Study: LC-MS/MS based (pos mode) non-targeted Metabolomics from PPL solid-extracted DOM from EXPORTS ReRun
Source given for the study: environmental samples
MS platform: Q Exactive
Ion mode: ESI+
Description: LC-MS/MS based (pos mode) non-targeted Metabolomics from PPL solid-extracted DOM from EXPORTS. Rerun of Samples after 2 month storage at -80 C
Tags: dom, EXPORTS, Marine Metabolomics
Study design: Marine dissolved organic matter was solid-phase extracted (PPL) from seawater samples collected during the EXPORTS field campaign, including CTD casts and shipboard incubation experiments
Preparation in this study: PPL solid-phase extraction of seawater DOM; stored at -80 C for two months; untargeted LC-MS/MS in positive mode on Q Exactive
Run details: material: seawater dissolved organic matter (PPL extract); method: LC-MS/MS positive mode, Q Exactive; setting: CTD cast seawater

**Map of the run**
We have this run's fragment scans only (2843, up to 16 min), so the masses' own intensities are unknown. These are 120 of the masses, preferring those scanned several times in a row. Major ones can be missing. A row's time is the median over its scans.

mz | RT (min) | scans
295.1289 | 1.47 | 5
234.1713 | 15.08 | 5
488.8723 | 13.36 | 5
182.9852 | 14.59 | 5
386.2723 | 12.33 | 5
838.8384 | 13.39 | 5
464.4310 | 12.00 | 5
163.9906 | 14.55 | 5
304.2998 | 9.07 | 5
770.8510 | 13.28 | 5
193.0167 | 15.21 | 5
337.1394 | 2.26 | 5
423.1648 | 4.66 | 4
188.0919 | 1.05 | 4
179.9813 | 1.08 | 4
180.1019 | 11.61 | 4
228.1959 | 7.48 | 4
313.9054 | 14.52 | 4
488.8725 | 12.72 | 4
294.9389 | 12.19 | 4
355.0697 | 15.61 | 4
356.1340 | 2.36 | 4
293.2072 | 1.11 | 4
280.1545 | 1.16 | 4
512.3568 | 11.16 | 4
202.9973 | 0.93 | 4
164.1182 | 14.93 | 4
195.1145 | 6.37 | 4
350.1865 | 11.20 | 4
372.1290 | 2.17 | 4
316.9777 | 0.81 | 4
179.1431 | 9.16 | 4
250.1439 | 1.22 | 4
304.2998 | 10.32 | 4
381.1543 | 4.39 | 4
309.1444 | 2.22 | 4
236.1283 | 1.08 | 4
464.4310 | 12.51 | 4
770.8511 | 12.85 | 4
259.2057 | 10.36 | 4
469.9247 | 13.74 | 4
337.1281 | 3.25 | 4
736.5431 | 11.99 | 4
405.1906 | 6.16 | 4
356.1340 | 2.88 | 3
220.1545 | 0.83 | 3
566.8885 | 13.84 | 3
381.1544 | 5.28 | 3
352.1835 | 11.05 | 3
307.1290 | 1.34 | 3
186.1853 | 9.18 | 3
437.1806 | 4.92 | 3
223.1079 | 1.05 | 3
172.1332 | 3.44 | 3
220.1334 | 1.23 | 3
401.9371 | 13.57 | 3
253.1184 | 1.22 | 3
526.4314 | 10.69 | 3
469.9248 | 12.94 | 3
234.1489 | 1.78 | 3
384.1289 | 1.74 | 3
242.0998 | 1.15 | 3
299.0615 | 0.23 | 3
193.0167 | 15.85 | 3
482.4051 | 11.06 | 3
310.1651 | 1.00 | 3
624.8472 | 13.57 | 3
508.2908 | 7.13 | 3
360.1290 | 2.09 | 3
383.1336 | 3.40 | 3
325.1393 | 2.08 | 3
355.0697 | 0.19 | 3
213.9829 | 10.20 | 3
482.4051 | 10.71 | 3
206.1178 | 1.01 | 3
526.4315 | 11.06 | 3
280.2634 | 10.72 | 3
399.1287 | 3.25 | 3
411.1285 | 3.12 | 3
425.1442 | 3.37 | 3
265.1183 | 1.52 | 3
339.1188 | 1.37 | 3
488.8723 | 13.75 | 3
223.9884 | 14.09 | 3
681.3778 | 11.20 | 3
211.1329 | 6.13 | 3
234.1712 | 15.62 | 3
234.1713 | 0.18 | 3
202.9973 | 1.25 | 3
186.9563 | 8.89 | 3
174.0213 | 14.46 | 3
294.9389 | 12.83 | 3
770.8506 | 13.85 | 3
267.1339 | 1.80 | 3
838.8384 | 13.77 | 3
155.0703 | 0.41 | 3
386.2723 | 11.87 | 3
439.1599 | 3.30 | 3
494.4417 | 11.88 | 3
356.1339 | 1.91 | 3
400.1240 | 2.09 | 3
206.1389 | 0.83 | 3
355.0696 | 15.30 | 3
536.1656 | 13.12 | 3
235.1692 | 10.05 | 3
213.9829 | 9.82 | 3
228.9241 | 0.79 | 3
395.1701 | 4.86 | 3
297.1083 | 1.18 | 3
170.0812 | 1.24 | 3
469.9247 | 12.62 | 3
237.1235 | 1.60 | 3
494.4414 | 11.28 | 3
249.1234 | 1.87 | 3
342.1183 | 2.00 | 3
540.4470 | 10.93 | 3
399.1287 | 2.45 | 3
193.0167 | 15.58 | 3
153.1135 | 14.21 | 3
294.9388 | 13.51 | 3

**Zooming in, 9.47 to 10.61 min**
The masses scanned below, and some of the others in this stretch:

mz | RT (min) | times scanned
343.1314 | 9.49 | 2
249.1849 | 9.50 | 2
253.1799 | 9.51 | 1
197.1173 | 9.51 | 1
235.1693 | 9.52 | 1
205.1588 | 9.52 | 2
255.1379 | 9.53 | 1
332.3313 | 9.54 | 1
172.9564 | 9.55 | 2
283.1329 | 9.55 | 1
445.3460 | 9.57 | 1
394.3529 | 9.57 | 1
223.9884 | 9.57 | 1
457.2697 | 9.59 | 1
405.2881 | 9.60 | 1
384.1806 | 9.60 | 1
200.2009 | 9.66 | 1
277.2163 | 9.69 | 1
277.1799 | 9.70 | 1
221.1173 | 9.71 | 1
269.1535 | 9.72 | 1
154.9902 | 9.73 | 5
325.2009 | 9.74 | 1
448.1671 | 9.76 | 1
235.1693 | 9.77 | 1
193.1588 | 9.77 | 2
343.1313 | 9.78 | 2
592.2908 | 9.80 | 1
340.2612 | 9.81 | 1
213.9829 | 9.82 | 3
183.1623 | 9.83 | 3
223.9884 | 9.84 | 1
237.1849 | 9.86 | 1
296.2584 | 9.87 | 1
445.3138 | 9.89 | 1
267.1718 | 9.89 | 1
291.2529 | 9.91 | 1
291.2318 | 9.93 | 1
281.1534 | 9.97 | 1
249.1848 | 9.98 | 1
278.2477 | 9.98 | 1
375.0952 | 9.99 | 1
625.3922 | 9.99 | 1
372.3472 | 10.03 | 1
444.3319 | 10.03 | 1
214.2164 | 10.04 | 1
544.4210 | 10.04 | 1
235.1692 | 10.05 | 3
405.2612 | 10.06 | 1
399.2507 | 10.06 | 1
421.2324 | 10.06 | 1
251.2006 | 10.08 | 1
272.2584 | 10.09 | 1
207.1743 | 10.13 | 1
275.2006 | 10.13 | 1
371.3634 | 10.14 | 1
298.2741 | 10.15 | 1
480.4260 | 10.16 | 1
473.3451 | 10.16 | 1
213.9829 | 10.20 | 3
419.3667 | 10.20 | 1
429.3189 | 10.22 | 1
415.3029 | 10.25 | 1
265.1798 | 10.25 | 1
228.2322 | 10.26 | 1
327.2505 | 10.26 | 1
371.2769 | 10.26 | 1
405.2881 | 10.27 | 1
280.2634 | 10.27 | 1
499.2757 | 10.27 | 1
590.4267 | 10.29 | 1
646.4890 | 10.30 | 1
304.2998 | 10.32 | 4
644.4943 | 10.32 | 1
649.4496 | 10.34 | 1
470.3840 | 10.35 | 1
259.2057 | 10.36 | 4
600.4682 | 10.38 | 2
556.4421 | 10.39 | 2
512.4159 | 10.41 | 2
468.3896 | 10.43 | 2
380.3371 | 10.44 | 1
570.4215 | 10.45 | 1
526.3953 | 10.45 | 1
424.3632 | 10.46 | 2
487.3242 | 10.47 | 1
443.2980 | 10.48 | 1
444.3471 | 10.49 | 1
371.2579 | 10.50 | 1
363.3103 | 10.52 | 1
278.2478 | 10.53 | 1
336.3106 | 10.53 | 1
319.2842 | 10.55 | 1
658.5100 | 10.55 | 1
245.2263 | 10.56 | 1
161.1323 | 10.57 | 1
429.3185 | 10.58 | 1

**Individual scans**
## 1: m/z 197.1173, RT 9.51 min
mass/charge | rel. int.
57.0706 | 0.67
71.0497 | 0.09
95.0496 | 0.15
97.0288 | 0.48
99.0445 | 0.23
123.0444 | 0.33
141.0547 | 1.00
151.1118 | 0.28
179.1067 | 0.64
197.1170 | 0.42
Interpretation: Ion C11H17O3+, likely [M+H]+ of C11H16O3; structure open.
Annotated peaks: m/z 57.0706 C4H9+ (loss of C7H8O3); m/z 71.0497 C4H7O+ (loss of C7H10O2); m/z 95.0496 C6H7O+ (loss of C5H10O2); m/z 97.0288 C5H5O2+ (loss of C6H12O); m/z 99.0445 C5H7O2+ (loss of C6H10O); m/z 123.0444 C7H7O2+ (loss of C4H10O); m/z 141.0547 C7H9O3+ (loss of C4H8); m/z 151.1118 C10H15O+ (loss of CH2O2); m/z 179.1067 C11H15O2+ (loss of H2O); m/z 197.1170 C11H17O3+ precursor

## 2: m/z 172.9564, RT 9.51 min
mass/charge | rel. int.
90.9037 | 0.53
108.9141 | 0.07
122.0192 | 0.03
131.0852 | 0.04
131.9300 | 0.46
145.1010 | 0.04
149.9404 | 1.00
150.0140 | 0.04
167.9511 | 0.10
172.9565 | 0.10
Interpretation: Likely inorganic or metal-containing ion.

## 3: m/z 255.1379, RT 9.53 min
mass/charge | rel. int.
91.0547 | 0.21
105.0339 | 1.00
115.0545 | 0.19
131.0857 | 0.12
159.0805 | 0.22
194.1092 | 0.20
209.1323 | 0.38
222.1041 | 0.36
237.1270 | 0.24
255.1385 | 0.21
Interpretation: Ion C17H19O2+, likely [M+H]+ of C17H18O2; structure open.
Annotated peaks: m/z 91.0547 C7H7+ (loss of C10H12O2); m/z 105.0339 C7H5O+ (loss of C10H14O); m/z 115.0545 C9H7+ (loss of C8H12O2); m/z 131.0857 C10H11+ (loss of C7H8O2); m/z 159.0805 C11H11O+ (loss of C6H8O); m/z 194.1092 C15H14+•; m/z 209.1323 C16H17+ (loss of CH2O2); m/z 222.1041 C16H14O+•; m/z 255.1385 C17H19O2+ precursor

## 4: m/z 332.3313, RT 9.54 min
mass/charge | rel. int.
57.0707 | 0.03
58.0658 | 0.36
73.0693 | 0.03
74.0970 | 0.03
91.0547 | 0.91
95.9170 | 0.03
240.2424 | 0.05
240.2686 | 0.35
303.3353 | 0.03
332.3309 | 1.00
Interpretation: Likely Benzyl-dimethyl-tetradecylammonium, CCCCCCCCCCCCCC[N+](C)(C)Cc1ccccc1 or a close isomer (C23H42N, [M]+). Likely class: Benzene and substituted derivatives.
Annotated peaks: m/z 58.0658 C3H8N+; m/z 91.0547 C7H7+; m/z 240.2686 C16H34N+ (loss of C7H8); m/z 332.3309 C23H42N+ precursor

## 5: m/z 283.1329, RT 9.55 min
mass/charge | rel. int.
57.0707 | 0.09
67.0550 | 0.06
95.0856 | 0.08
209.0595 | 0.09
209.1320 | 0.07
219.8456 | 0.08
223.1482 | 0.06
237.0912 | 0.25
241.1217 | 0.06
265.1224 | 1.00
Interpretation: Ion C18H19O3+, likely [M+H]+ of C18H18O3; structure open.
Annotated peaks: m/z 57.0707 C4H9+; m/z 67.0550 C5H7+; m/z 95.0856 C7H11+ (loss of C11H8O3); m/z 209.0595 C14H9O2+ (loss of C4H10O); m/z 237.0912 C16H13O2+ (loss of C2H6O); m/z 265.1224 C18H17O2+ (loss of H2O)

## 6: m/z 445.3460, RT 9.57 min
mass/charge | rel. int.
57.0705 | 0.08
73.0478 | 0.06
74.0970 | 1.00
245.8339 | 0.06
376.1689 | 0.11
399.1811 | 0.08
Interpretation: Small ions: 74.0970 C4H12N+, 57.0705 C4H9+. Formula candidates: C24H49N2O3S+ 0.16. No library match.

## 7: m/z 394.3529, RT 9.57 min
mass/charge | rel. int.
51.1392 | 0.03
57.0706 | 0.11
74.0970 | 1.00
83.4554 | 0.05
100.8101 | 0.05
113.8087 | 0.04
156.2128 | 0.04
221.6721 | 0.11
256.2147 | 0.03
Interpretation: Ion formula probably C21H48NO5+.
Annotated peaks: m/z 57.0706 C4H9+; m/z 74.0970 C4H12N+

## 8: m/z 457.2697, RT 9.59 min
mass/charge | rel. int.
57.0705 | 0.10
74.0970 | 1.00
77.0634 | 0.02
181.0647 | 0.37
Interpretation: Small ions: 74.0970 C4H12N+, 57.0705 C4H9+. Formula: undetermined. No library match.

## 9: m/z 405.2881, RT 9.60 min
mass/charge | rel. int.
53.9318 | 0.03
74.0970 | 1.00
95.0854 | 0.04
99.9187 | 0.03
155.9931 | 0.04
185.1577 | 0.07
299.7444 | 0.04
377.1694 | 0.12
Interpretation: Ion formula probably C22H42KN2O2+. This ion alone may not settle the call.
Annotated peaks: m/z 74.0970 C4H12N+

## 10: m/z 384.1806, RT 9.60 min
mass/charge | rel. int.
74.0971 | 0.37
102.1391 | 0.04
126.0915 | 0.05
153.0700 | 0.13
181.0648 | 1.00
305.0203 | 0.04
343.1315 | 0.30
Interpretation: Ion formula C22H26NO5+; adduct and structure open.
Annotated peaks: m/z 74.0971 C4H12N+; m/z 126.0915 C7H12NO+; m/z 153.0700 C12H9+; m/z 181.0648 C13H9O+

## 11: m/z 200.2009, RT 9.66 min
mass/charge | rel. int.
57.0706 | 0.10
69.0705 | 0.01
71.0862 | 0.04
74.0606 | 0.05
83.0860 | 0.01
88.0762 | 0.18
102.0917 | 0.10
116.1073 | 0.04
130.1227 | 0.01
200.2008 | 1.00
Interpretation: Likely Dodecanamide, CCCCCCCCCCCC(N)=O or a close isomer (C12H25NO, [M+H]+). Likely class: Fatty Acyls.
Annotated peaks: m/z 57.0706 C4H9+ (loss of C8H17NO); m/z 69.0705 C5H9+ (loss of C7H17NO); m/z 71.0862 C5H11+ (loss of C7H15NO); m/z 74.0606 C3H8NO+ (loss of C9H18); m/z 83.0860 C6H11+ (loss of C6H15NO); m/z 88.0762 C4H10NO+ (loss of C8H16); m/z 102.0917 C5H12NO+ (loss of C7H14); m/z 116.1073 C6H14NO+ (loss of C6H12); m/z 130.1227 C7H16NO+ (loss of C5H10); m/z 200.2008 C12H26NO+ precursor

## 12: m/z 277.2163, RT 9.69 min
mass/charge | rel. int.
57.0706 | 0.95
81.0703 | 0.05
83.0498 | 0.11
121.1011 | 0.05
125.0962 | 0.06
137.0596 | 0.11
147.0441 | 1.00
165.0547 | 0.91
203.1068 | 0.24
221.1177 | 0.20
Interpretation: Ion formula C18H29O2+; adduct and structure open.

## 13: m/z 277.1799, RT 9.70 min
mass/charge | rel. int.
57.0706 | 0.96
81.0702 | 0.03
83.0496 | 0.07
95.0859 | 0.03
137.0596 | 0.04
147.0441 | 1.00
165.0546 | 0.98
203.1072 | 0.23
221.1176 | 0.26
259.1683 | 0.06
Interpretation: Likely 3,5-Di-tert-butyl-4-hydroxycinnamic acid, (E)-, CC(C)(C)c1cc(C=CC(=O)O)cc(C(C)(C)C)c1O (C17H24O3, [M+H]+).
Annotated peaks: m/z 57.0706 C4H9+ (*C(C)(C)C); m/z 83.0496 C5H7O+ (loss of C12H18O2); m/z 137.0596 C8H9O2+ (loss of C9H16O); m/z 147.0441 C9H7O2+ coumaroyl acylium; m/z 165.0546 C9H9O3+ (loss of C8H16); m/z 203.1072 C13H15O2+ (loss of C4H10O); m/z 221.1176 C13H17O3+ (*c1cc(C=CC(=O)O)cc(C(C)(C)C)c1O)
Structure candidates for C17H24O3 [M+H]+, most likely first: 3,5-Di-tert-butyl-4-hydroxycinnamic acid, (E)-, CC(C)(C)c1cc(C=CC(=O)O)cc(C(C)(C)C)c1O: 0.71; 6,8-ditert-butyl-2-hydroxy-2,3-dihydrochromen-4-one, CC(C)(C)c1cc2c(c(C(C)(C)C)c1)OC(O)CC2=O: 0.04; none of these: 0.25

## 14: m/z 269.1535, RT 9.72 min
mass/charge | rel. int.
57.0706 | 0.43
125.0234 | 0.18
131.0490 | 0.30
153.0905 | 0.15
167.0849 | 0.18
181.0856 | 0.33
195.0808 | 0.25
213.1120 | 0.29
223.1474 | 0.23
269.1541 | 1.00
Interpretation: Ion formula probably C18H21O2+. A better scan would help confirm this.
Annotated peaks: m/z 57.0706 C4H9+; m/z 131.0490 C9H7O+ (loss of C9H14O); m/z 153.0905 C9H13O2+ (loss of C9H8); m/z 195.0808 C14H11O+ (loss of C4H10O); m/z 269.1541 C18H21O2+ precursor

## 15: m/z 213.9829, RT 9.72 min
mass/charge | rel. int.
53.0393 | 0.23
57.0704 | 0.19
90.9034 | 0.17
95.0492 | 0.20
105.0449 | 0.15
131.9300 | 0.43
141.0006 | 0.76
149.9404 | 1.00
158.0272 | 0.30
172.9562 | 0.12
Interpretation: Likely inorganic or metal-containing ion. A better scan would help confirm this.

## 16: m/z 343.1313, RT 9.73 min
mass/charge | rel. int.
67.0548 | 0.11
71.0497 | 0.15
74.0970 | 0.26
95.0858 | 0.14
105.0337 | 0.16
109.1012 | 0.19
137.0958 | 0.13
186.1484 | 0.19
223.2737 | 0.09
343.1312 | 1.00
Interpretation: Small ions: 109.1012 C8H13+, 95.0858 C7H11+, 74.0970 C4H12N+, 71.0497 C4H7O+, 67.0548 C5H7+. Formula: undetermined. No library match.

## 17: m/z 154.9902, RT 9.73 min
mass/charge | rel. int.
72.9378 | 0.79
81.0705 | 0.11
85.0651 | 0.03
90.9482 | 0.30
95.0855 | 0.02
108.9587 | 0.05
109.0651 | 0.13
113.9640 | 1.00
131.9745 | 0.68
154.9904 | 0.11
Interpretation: Likely inorganic or metal-containing ion.

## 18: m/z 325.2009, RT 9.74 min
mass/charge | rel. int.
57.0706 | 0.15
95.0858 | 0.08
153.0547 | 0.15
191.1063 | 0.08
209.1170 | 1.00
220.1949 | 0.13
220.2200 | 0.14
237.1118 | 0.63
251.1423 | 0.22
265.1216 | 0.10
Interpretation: Ion C18H29O5+, likely [M+H]+ of C18H28O5; structure open.
Annotated peaks: m/z 57.0706 C4H9+; m/z 95.0858 C7H11+; m/z 153.0547 C8H9O3+ (loss of C10H20O2); m/z 191.1063 C12H15O2+ (loss of C6H14O3); m/z 209.1170 C12H17O3+ (loss of C6H12O2)

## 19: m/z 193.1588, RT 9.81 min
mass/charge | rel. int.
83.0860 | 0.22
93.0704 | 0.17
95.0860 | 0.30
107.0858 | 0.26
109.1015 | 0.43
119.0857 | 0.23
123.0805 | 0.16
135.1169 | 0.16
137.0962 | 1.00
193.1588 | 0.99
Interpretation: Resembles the [M+H-H2O]+ spectrum of 2,4,7,9-Tetramethyl-5-decyne-4,7-diol (CC(C)CC(C)(O)C#CC(C)(O)CC(C)C, m/z 209.1900); the precursor differs by -CH4. That gives C13H21O+. Treat the relationship as a lead only.
Annotated peaks: m/z 83.0860 C6H11+ (loss of C7H10O); m/z 93.0704 C7H9+ (loss of C6H12O); m/z 95.0860 C7H11+ (loss of C6H10O); m/z 107.0858 C8H11+ (loss of C5H10O); m/z 109.1015 C8H13+ (loss of C5H8O); m/z 119.0857 C9H11+ (loss of C4H10O); m/z 123.0805 C8H11O+ (loss of C5H10); m/z 135.1169 C10H15+ (loss of C3H6O); m/z 137.0962 C9H13O+ (loss of C4H8); m/z 193.1588 C13H21O+ precursor

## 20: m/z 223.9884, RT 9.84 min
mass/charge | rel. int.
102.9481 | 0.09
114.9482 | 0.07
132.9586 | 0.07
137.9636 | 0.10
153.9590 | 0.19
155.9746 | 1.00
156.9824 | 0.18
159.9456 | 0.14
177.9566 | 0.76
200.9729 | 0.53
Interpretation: Likely inorganic or metal-containing ion.

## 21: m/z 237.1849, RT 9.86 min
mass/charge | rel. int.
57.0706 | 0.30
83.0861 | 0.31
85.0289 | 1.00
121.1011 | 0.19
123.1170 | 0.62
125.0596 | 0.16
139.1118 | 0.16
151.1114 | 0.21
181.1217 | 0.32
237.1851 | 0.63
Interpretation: Ion C15H25O2+, likely [M+H]+ of C15H24O2; structure open.
Annotated peaks: m/z 57.0706 C4H9+ (loss of C11H16O2); m/z 83.0861 C6H11+ (loss of C9H14O2); m/z 85.0289 C4H5O2+ (loss of C11H20); m/z 121.1011 C9H13+ (loss of C6H12O2); m/z 123.1170 C9H15+ (loss of C6H10O2); m/z 125.0596 C7H9O2+ (loss of C8H16); m/z 139.1118 C9H15O+ (loss of C6H10O); m/z 151.1114 C10H15O+ (loss of C5H10O); m/z 237.1851 C15H25O2+ precursor

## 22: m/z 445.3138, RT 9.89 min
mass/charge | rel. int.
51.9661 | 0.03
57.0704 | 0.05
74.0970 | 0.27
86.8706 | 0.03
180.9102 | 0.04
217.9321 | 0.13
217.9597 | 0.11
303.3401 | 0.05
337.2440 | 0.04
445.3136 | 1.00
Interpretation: Ion formula C22H46NaO7+; adduct and structure open. This ion alone may not settle the call.

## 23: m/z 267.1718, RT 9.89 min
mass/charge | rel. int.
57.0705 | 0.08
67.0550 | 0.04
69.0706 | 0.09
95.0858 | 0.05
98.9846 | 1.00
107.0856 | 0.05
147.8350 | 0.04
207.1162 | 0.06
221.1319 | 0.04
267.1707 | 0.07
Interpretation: Likely Tributyl phosphate, CCCCOP(=O)(OCCCC)OCCCC (C12H27O4P, [M+H]+).
Annotated peaks: m/z 57.0705 C4H9+ (*CCCC); m/z 69.0706 C5H9+; m/z 95.0858 C7H11+; m/z 98.9846 H4O4P+ (loss of C12H24); m/z 107.0856 C8H11+; m/z 267.1707 C12H28O4P+ precursor
Structure candidates for C12H27O4P [M+H]+, most likely first: Tributyl phosphate, CCCCOP(=O)(OCCCC)OCCCC: 0.78; none of these: 0.22

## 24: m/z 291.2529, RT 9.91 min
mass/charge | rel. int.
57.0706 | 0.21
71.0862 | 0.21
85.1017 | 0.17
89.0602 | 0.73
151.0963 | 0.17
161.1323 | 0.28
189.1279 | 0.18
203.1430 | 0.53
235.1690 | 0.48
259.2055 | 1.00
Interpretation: Ion formula C16H35O4+; adduct and structure open. Some main peaks are unassigned, so the spectrum may be mixed.

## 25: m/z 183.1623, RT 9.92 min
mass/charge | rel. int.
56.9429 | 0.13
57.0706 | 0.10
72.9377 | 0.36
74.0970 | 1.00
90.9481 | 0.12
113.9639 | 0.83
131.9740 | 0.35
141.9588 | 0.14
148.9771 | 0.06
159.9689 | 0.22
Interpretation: Small ions: 74.0970 C4H12N+. Formula: undetermined. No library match.

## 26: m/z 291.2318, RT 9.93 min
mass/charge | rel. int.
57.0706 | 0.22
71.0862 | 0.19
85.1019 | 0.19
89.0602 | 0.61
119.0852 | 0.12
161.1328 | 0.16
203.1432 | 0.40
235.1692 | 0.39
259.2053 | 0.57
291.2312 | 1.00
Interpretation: Ion C19H31O2+, likely [M+H]+ of C19H30O2; structure open.
Annotated peaks: m/z 57.0706 C4H9+; m/z 71.0862 C5H11+; m/z 85.1019 C6H13+; m/z 119.0852 C9H11+ (loss of C10H20O2); m/z 161.1328 C12H17+ (loss of C7H14O2); m/z 203.1432 C14H19O+ (loss of C5H12O); m/z 235.1692 C15H23O2+ (loss of C4H8); m/z 291.2312 C19H31O2+ precursor

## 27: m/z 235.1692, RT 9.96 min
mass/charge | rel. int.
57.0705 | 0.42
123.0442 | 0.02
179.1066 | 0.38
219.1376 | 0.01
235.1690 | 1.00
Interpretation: Likely 3,5-Ditert-butyl-4-hydroxybenzaldehyde, CC(C)(C)c1cc(C=O)cc(C(C)(C)C)c1O (C15H22O2, [M+H]+).
Annotated peaks: m/z 57.0705 C4H9+ (*C(C)(C)C); m/z 123.0442 C7H7O2+ (loss of C8H16); m/z 179.1066 C11H15O2+ (*c1cc(C=O)cc(C(C)(C)C)c1O); m/z 235.1690 C15H23O2+ precursor
Structure candidates for C15H22O2 [M+H]+, most likely first: 3,5-Ditert-butyl-4-hydroxybenzaldehyde, CC(C)(C)c1cc(C=O)cc(C(C)(C)C)c1O: 0.88; 3,5-Di-tert-butylsalicylaldehyde, CC(C)(C)c1cc(C=O)c(O)c(C(C)(C)C)c1: 0.06; none of these: 0.06

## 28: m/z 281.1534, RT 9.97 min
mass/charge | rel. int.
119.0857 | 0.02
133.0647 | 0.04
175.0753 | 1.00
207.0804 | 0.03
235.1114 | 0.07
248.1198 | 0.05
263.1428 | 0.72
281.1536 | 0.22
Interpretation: Ion C19H21O2+, likely [M+H]+ of C19H20O2; structure open.
Annotated peaks: m/z 175.0753 C11H11O2+ (loss of C8H10); m/z 281.1536 C19H21O2+ precursor

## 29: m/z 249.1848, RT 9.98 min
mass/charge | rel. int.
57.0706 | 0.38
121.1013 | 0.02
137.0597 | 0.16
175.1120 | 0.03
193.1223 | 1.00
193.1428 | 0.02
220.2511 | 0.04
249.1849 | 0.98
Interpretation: Likely 3',5'-Bis(tert-butyl)-4'-hydroxyacetophenone, CC(=O)c1cc(C(C)(C)C)c(O)c(C(C)(C)C)c1 (C16H24O2, [M+H]+).
Annotated peaks: m/z 57.0706 C4H9+ (*C(C)(C)C); m/z 137.0597 C8H9O2+ (loss of C8H16); m/z 193.1223 C12H17O2+ (*c1cc(C(C)=O)cc(C(C)(C)C)c1O); m/z 249.1849 C16H25O2+ precursor
Structure candidates for C16H24O2 [M+H]+, most likely first: 3',5'-Bis(tert-butyl)-4'-hydroxyacetophenone, CC(=O)c1cc(C(C)(C)C)c(O)c(C(C)(C)C)c1: 0.76; 1-(3,5-ditert-butyl-2-hydroxyphenyl)ethanone, CC(=O)c1cc(C(C)(C)C)cc(C(C)(C)C)c1O: 0.03; 7-tert-butyl-2,2,8-trimethyl-3,4-dihydrochromen-6-ol, Cc1c2c(cc(O)c1C(C)(C)C)CCC(C)(C)O2: 0.03; none of these: 0.18

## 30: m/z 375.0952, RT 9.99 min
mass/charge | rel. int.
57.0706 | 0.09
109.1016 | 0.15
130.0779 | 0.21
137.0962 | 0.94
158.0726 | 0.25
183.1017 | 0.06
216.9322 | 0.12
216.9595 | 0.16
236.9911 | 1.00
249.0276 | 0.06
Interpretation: Small ions: 137.0962 C9H13O+, 109.1016 C8H13+. Formula candidates: C19H16N2NaO5+ 0.10. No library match.

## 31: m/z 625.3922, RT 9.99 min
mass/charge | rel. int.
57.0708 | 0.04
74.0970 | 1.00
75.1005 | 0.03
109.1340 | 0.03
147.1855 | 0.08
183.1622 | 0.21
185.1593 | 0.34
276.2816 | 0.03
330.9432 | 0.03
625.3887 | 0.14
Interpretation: Ion formula C32H58NaO10+; adduct and structure open. This ion alone may not settle the call. Some main peaks are unassigned, so the spectrum may be mixed.

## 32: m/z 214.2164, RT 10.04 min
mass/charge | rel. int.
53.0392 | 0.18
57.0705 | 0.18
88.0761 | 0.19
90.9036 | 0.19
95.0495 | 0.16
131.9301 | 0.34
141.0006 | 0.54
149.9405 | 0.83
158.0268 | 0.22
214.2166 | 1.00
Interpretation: Ion formula probably C13H28NO+.

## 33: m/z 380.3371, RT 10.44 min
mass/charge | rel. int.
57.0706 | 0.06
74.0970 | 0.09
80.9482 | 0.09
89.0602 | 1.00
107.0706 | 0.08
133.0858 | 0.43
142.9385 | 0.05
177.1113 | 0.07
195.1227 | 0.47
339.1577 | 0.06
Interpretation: [M+NH4]+ of C20H42O5; a weak lead is 3,6,9,12-Tetraoxatetracosan-1-ol, CCCCCCCCCCCCOCCOCCOCCOCCO or something close to it. Likely class: Organooxygen compounds.
Annotated peaks: m/z 57.0706 C4H9+; m/z 107.0706 C4H11O3+; m/z 195.1227 C8H19O5+ (loss of C12H27N)

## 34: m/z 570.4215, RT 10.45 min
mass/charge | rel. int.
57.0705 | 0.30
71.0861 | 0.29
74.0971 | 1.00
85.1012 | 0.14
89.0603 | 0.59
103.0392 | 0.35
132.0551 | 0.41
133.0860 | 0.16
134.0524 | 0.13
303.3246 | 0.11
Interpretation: Ion formula C28H60NO10+; adduct and structure open. Likely class: Carboxylic acids and derivatives. A better scan would help confirm this.
Annotated peaks: m/z 57.0705 C4H9+; m/z 71.0861 C5H11+; m/z 85.1012 C6H13+; m/z 89.0603 C4H9O2+; m/z 103.0392 C4H7O3+; m/z 133.0860 C6H13O3+

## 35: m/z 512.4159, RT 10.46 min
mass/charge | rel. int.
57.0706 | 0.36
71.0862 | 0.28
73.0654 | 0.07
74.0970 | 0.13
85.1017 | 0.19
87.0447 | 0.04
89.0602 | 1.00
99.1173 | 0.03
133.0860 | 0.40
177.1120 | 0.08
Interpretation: [M+NH4]+ of C26H54O8; a weak lead is Dodecylheptaglycol, CCCCCCCCCCCCOCCOCCOCCOCCOCCOCCOCCO or something close to it.
Annotated peaks: m/z 57.0706 C4H9+; m/z 71.0862 C5H11+; m/z 73.0654 C4H9O+; m/z 85.1017 C6H13+; m/z 87.0447 C4H7O2+; m/z 89.0602 C4H9O2+; m/z 133.0860 C6H13O3+; m/z 177.1120 C8H17O4+

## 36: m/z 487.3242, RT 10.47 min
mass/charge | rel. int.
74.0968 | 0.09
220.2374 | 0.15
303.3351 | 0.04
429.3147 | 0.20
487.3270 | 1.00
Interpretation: Ion formula probably C24H48NaO8+. A better scan would help confirm this.

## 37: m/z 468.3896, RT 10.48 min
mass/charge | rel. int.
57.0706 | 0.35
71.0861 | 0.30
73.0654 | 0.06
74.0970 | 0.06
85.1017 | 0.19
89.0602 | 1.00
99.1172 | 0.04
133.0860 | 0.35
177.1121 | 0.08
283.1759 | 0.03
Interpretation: [M+NH4]+ of C24H50O7; a weak lead is Hexaethylene glycol monododecyl ether, CCCCCCCCCCCCOCCOCCOCCOCCOCCOCCO or something close to it. Likely class: Organooxygen compounds.
Annotated peaks: m/z 57.0706 C4H9+; m/z 71.0861 C5H11+; m/z 73.0654 C4H9O+; m/z 85.1017 C6H13+

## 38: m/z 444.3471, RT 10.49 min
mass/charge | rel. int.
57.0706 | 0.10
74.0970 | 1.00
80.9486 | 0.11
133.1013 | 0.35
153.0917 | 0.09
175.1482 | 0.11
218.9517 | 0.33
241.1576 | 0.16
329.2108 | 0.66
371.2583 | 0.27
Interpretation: Small ions: 153.0917 C9H13O2+, 133.1013 C10H13+, 74.0970 C4H12N+. Formula: undetermined. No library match.

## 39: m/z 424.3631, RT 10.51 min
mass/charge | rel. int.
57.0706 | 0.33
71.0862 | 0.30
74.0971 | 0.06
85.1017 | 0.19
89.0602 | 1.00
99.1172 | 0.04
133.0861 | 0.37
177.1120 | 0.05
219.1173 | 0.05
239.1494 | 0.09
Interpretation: [M+NH4]+ of C22H46O6; a weak lead is Laureth-5, CCCCCCCCCCCCOCCOCCOCCOCCOCCO or something close to it. Likely class: Organooxygen compounds.
Annotated peaks: m/z 57.0706 C4H9+; m/z 71.0862 C5H11+; m/z 85.1017 C6H13+; m/z 239.1494 C10H23O6+ (loss of C12H27N)

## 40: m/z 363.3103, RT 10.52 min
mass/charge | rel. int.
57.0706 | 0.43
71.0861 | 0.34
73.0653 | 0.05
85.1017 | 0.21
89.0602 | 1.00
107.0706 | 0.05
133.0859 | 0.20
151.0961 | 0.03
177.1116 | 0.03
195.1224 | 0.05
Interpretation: Elutes with scan 33, and the two masses fit one molecule, C20H42O5, as [M+NH4]+ there and [M+H]+ here. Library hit: 3,6,9,12-Tetraoxatetracosan-1-ol; C20H42O5; [M+H]+; C(COCCOCCOCCO)OCCCCCCCCCCCC. Branching and double-bond position are not determined by this spectrum.
Annotated peaks: m/z 57.0706 C4H9+; m/z 71.0861 C5H11+; m/z 73.0653 C4H9O+; m/z 85.1017 C6H13+; m/z 107.0706 C4H11O3+; m/z 151.0961 C6H15O4+; m/z 195.1224 C8H19O5+ (loss of C12H24)

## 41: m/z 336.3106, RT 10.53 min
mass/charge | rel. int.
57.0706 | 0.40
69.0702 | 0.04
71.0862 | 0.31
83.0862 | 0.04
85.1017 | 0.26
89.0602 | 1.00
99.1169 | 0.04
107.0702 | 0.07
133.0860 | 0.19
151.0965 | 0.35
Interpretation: Likely Triethylene Glycol Monododecyl Ether, CCCCCCCCCCCCOCCOCCOCCO or a close isomer (C18H38O4, [M+NH4]+). Likely class: Organooxygen compounds.
Annotated peaks: m/z 57.0706 C4H9+; m/z 69.0702 C5H9+; m/z 71.0862 C5H11+; m/z 85.1017 C6H13+; m/z 99.1169 C7H15+; m/z 107.0702 C4H11O3+; m/z 151.0965 C6H15O4+ (loss of C12H27N)

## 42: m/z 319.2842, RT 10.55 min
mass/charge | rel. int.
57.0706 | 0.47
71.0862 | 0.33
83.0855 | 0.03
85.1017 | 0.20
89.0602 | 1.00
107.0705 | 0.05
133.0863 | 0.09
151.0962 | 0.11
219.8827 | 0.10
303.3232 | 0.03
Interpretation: Comes out with scan 41, and together they fit one molecule, C18H38O4, as [M+NH4]+ there and [M+H]+ here. [M+H]+ of Triethylene Glycol Monododecyl Ether (C18H38O4); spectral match. C(CCCCCCCCCCC)OCCOCCOCCO Branching and double-bond position are not determined by this spectrum.
Annotated peaks: m/z 57.0706 C4H9+; m/z 71.0862 C5H11+; m/z 85.1017 C6H13+; m/z 107.0705 C4H11O3+; m/z 151.0962 C6H15O4+ (loss of C12H24)

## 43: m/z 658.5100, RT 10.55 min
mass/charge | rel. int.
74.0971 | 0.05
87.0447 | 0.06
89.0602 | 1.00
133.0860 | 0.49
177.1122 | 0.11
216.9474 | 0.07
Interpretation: Ion C33H72NO11+, likely [M+NH4]+ of C33H68O11; structure open. Likely class: Organooxygen compounds.
Annotated peaks: m/z 87.0447 C4H7O2+; m/z 89.0602 C4H9O2+; m/z 133.0860 C6H13O3+; m/z 177.1122 C8H17O4+
Structure candidates for C33H68O11 [M+NH4]+, most likely first: C13-Alcohol-10-ethoxylate, CCCCCCCCCCCCCOCCOCCOCCOCCOCCOCCOCCOCCOCCOCCO: 0.23; CCCCCCCCCCCC(C)OCCOCCOCCOCCOCCOCCOCCOCCOCCOCCO: 0.20; CC(C)CCCCCCCCCCOCCOCCOCCOCCOCCOCCOCCOCCOCCOCCO: 0.05; none of these: 0.52

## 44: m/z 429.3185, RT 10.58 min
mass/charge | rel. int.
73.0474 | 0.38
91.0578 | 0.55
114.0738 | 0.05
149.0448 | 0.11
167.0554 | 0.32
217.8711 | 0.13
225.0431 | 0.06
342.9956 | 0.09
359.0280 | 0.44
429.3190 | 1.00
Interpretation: Ion formula C22H46NaO6+; adduct and structure open. This ion alone may not settle the call. Some main peaks are unassigned, so the spectrum may be mixed.

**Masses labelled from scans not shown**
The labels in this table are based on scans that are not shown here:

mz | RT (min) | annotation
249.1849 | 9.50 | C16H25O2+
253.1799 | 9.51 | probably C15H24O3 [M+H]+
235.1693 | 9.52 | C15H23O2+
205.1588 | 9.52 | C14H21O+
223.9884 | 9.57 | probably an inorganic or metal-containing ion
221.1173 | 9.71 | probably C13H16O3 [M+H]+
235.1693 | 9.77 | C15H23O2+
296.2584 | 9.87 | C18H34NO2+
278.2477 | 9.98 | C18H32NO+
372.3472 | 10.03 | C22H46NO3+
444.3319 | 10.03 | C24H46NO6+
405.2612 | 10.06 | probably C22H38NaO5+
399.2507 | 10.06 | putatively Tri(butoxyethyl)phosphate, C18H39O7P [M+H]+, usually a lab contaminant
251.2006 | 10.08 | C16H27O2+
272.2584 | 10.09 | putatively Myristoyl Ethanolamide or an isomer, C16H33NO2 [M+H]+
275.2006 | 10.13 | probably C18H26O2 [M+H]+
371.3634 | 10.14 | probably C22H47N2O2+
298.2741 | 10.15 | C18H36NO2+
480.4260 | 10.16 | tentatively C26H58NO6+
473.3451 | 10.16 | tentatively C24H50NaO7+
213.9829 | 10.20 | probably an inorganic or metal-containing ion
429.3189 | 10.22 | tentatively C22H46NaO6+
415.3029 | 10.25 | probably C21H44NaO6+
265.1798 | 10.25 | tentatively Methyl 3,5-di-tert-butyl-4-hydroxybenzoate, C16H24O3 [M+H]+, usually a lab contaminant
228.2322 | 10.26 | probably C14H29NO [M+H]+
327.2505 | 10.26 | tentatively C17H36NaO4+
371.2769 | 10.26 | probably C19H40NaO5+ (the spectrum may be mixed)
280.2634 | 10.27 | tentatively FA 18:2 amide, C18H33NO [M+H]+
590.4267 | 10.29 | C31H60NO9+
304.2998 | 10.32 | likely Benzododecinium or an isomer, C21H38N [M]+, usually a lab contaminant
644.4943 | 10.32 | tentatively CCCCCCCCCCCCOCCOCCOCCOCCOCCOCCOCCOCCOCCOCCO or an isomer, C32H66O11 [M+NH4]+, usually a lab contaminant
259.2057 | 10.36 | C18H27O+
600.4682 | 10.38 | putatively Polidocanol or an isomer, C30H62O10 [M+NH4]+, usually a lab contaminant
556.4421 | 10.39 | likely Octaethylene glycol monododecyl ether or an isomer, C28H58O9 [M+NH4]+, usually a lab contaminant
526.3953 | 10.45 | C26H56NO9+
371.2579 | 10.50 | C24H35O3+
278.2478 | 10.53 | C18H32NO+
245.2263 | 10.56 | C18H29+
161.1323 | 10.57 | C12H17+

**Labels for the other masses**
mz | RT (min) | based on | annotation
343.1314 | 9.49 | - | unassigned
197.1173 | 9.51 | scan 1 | probably C11H16O3 [M+H]+
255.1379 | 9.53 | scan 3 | probably C17H18O2 [M+H]+
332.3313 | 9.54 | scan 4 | likely Benzyl-dimethyl-tetradecylammonium or an isomer, C23H42N [M]+, usually a lab contaminant
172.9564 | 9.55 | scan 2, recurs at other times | probably an inorganic or metal-containing ion (perhaps background, or a peak's tail)
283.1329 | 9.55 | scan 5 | probably C18H18O3 [M+H]+
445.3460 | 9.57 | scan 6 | unassigned
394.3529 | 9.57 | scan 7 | tentatively C21H48NO5+
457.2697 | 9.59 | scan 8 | unassigned
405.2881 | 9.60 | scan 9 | tentatively C22H42KN2O2+
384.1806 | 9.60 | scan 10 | C22H26NO5+
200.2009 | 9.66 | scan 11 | likely Dodecanamide or an isomer, C12H25NO [M+H]+, usually a lab contaminant
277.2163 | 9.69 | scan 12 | probably C18H29O2+
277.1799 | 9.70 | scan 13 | likely 3,5-Di-tert-butyl-4-hydroxycinnamic acid, (E)-, C17H24O3 [M+H]+, usually a lab contaminant
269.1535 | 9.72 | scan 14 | tentatively C18H21O2+
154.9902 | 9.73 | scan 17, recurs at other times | probably an inorganic or metal-containing ion (perhaps background, or a peak's tail)
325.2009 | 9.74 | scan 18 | probably C18H28O5 [M+H]+
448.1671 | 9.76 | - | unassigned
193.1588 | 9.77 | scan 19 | C13H21O+
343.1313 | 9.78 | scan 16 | unassigned
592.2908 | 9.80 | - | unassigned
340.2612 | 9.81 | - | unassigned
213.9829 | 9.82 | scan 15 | probably an inorganic or metal-containing ion
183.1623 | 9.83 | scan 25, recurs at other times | unassigned (perhaps background, or a peak's tail)
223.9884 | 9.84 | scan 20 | probably an inorganic or metal-containing ion
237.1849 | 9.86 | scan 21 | probably C15H24O2 [M+H]+
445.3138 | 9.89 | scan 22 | probably C22H46NaO7+
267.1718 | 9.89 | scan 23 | likely Tributyl phosphate, C12H27O4P [M+H]+, usually a lab contaminant
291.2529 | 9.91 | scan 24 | probably C16H35O4+ (the spectrum may be mixed)
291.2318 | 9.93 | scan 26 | probably C19H30O2 [M+H]+
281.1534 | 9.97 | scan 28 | probably C19H20O2 [M+H]+
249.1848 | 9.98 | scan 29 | likely 3',5'-Bis(tert-butyl)-4'-hydroxyacetophenone, C16H24O2 [M+H]+, usually a lab contaminant
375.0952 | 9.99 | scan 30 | unassigned
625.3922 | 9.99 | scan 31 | probably C32H58NaO10+ (the spectrum may be mixed)
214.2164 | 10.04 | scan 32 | tentatively C13H28NO+
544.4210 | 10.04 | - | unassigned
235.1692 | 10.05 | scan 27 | likely 3,5-Ditert-butyl-4-hydroxybenzaldehyde, C15H22O2 [M+H]+, usually a lab contaminant
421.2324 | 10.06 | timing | probably [M+Na]+ of the molecule that gives 399.2507 (putatively Tri(butoxyethyl)phosphate), usually a lab contaminant
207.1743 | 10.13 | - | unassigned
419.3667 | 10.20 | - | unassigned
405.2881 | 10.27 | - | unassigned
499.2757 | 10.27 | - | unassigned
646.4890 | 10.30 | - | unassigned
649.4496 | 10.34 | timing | probably [M+Na]+ of the molecule that gives 644.4943 (tentatively CCCCCCCCCCCCOCCOCCOCCOCCOCCOCCOCCOCCOCCOCCO or an isomer), usually a lab contaminant
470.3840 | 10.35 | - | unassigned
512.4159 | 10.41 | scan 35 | tentatively Dodecylheptaglycol or an isomer, C26H54O8 [M+NH4]+, usually a lab contaminant
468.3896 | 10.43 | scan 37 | tentatively Hexaethylene glycol monododecyl ether or an isomer, C24H50O7 [M+NH4]+, usually a lab contaminant
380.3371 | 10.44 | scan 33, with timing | probably [M+NH4]+ of the molecule that gives 363.3103 (putatively 3,6,9,12-Tetraoxatetracosan-1-ol or an isomer), usually a lab contaminant
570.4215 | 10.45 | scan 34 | probably C28H60NO10+
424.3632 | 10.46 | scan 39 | tentatively Laureth-5 or an isomer, C22H46O6 [M+NH4]+, usually a lab contaminant
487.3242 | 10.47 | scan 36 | tentatively C24H48NaO8+
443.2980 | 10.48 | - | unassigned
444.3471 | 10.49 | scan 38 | unassigned
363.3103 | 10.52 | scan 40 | putatively 3,6,9,12-Tetraoxatetracosan-1-ol or an isomer, C20H42O5 [M+H]+, usually a lab contaminant
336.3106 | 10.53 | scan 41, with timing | probably [M+NH4]+ of the molecule that gives 319.2842 (putatively Triethylene Glycol Monododecyl Ether or an isomer), usually a lab contaminant
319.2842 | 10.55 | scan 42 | putatively Triethylene Glycol Monododecyl Ether or an isomer, C18H38O4 [M+H]+, usually a lab contaminant
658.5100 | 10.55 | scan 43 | probably C33H68O11 [M+NH4]+
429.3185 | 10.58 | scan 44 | probably C22H46NaO6+ (the spectrum may be mixed)

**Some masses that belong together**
- At 10.06 min, 2 masses probably come from one molecule, putatively Tri(butoxyethyl)phosphate (C18H39O7P), usually a lab contaminant: 399.2507 [M+H]+ and 421.2324 [M+Na]+.
- At 10.32 min, 2 masses probably come from one molecule, tentatively CCCCCCCCCCCCOCCOCCOCCOCCOCCOCCOCCOCCOCCOCCO or an isomer (C32H66O11), usually a lab contaminant: 644.4943 [M+NH4]+ and 649.4496 [M+Na]+.
- At 10.52 min, 2 masses probably come from one molecule, putatively 3,6,9,12-Tetraoxatetracosan-1-ol or an isomer (C20H42O5), usually a lab contaminant: 363.3103 [M+H]+ and 380.3371 [M+NH4]+.
- At 10.55 min, 2 masses probably come from one molecule, putatively Triethylene Glycol Monododecyl Ether or an isomer (C18H38O4), usually a lab contaminant: 319.2842 [M+H]+ and 336.3106 [M+NH4]+.